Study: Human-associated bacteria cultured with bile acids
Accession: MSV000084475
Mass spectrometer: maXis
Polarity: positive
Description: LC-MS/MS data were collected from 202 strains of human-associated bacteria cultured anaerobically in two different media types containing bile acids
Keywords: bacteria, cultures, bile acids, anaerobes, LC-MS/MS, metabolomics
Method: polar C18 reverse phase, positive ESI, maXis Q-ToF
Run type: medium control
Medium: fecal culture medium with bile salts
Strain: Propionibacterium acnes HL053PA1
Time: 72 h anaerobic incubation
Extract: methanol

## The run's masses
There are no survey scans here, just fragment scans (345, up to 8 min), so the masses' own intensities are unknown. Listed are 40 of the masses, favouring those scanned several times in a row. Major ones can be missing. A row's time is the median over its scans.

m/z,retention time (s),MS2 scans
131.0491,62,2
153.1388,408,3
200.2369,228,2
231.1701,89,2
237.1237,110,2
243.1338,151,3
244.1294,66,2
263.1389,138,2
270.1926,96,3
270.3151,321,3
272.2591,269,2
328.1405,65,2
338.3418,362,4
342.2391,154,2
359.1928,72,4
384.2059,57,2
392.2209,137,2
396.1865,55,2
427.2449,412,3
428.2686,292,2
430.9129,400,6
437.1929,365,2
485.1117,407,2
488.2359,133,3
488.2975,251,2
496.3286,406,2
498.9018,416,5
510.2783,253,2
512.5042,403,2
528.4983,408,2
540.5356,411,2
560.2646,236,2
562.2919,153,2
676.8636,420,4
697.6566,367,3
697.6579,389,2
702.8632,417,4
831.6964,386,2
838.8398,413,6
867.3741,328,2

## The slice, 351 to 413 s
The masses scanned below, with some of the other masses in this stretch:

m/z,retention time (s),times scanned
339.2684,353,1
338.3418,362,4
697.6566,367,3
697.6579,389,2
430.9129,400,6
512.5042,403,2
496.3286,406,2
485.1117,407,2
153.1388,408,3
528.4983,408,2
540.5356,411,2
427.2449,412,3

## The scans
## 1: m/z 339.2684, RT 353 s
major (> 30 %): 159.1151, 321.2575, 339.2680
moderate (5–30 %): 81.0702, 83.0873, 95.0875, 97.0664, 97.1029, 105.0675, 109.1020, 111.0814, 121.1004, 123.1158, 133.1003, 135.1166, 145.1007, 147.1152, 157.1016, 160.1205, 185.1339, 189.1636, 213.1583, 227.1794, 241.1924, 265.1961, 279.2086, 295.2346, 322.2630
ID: Ion formula C24H35O+; adduct and structure open.
Possible structures for C24H34O [M+H]+ (probability):
  CC12CCC3C(CCC4CC(=C5C=CC=C5)CCC43C)C1CCC2O: 0.15
  none of these: 0.85

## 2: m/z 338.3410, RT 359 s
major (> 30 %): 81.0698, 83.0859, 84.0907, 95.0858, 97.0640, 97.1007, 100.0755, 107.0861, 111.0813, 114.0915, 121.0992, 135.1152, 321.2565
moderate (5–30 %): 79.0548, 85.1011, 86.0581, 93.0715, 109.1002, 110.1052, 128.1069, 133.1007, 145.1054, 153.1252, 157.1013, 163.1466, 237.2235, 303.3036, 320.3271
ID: Ion formula C22H44NO+; adduct and structure open.

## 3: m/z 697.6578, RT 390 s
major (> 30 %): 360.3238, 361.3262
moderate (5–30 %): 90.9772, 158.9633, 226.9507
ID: Ion formula C44H86N2NaO2+; adduct and structure open.

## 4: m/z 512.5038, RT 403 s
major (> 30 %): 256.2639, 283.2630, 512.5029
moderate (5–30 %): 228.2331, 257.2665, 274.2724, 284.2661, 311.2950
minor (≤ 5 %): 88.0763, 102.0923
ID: Ion formula C32H66NO3+; adduct and structure open.

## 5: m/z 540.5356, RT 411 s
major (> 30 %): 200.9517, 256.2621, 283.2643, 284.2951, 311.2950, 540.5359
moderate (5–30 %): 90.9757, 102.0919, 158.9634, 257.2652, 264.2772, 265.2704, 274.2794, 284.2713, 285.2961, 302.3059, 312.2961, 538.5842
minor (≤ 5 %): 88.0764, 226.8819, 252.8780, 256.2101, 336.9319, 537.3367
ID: Ion formula C34H70NO3+; adduct and structure open.

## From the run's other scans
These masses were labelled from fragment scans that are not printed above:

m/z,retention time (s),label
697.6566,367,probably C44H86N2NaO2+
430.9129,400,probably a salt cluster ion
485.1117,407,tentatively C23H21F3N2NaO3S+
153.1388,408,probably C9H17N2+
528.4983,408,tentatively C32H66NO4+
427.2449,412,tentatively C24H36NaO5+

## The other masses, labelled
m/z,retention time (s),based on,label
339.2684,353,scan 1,C24H35O+
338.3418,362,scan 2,C22H44NO+
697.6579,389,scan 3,C44H86N2NaO2+
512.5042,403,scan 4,C32H66NO3+
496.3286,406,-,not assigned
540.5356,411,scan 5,C34H70NO3+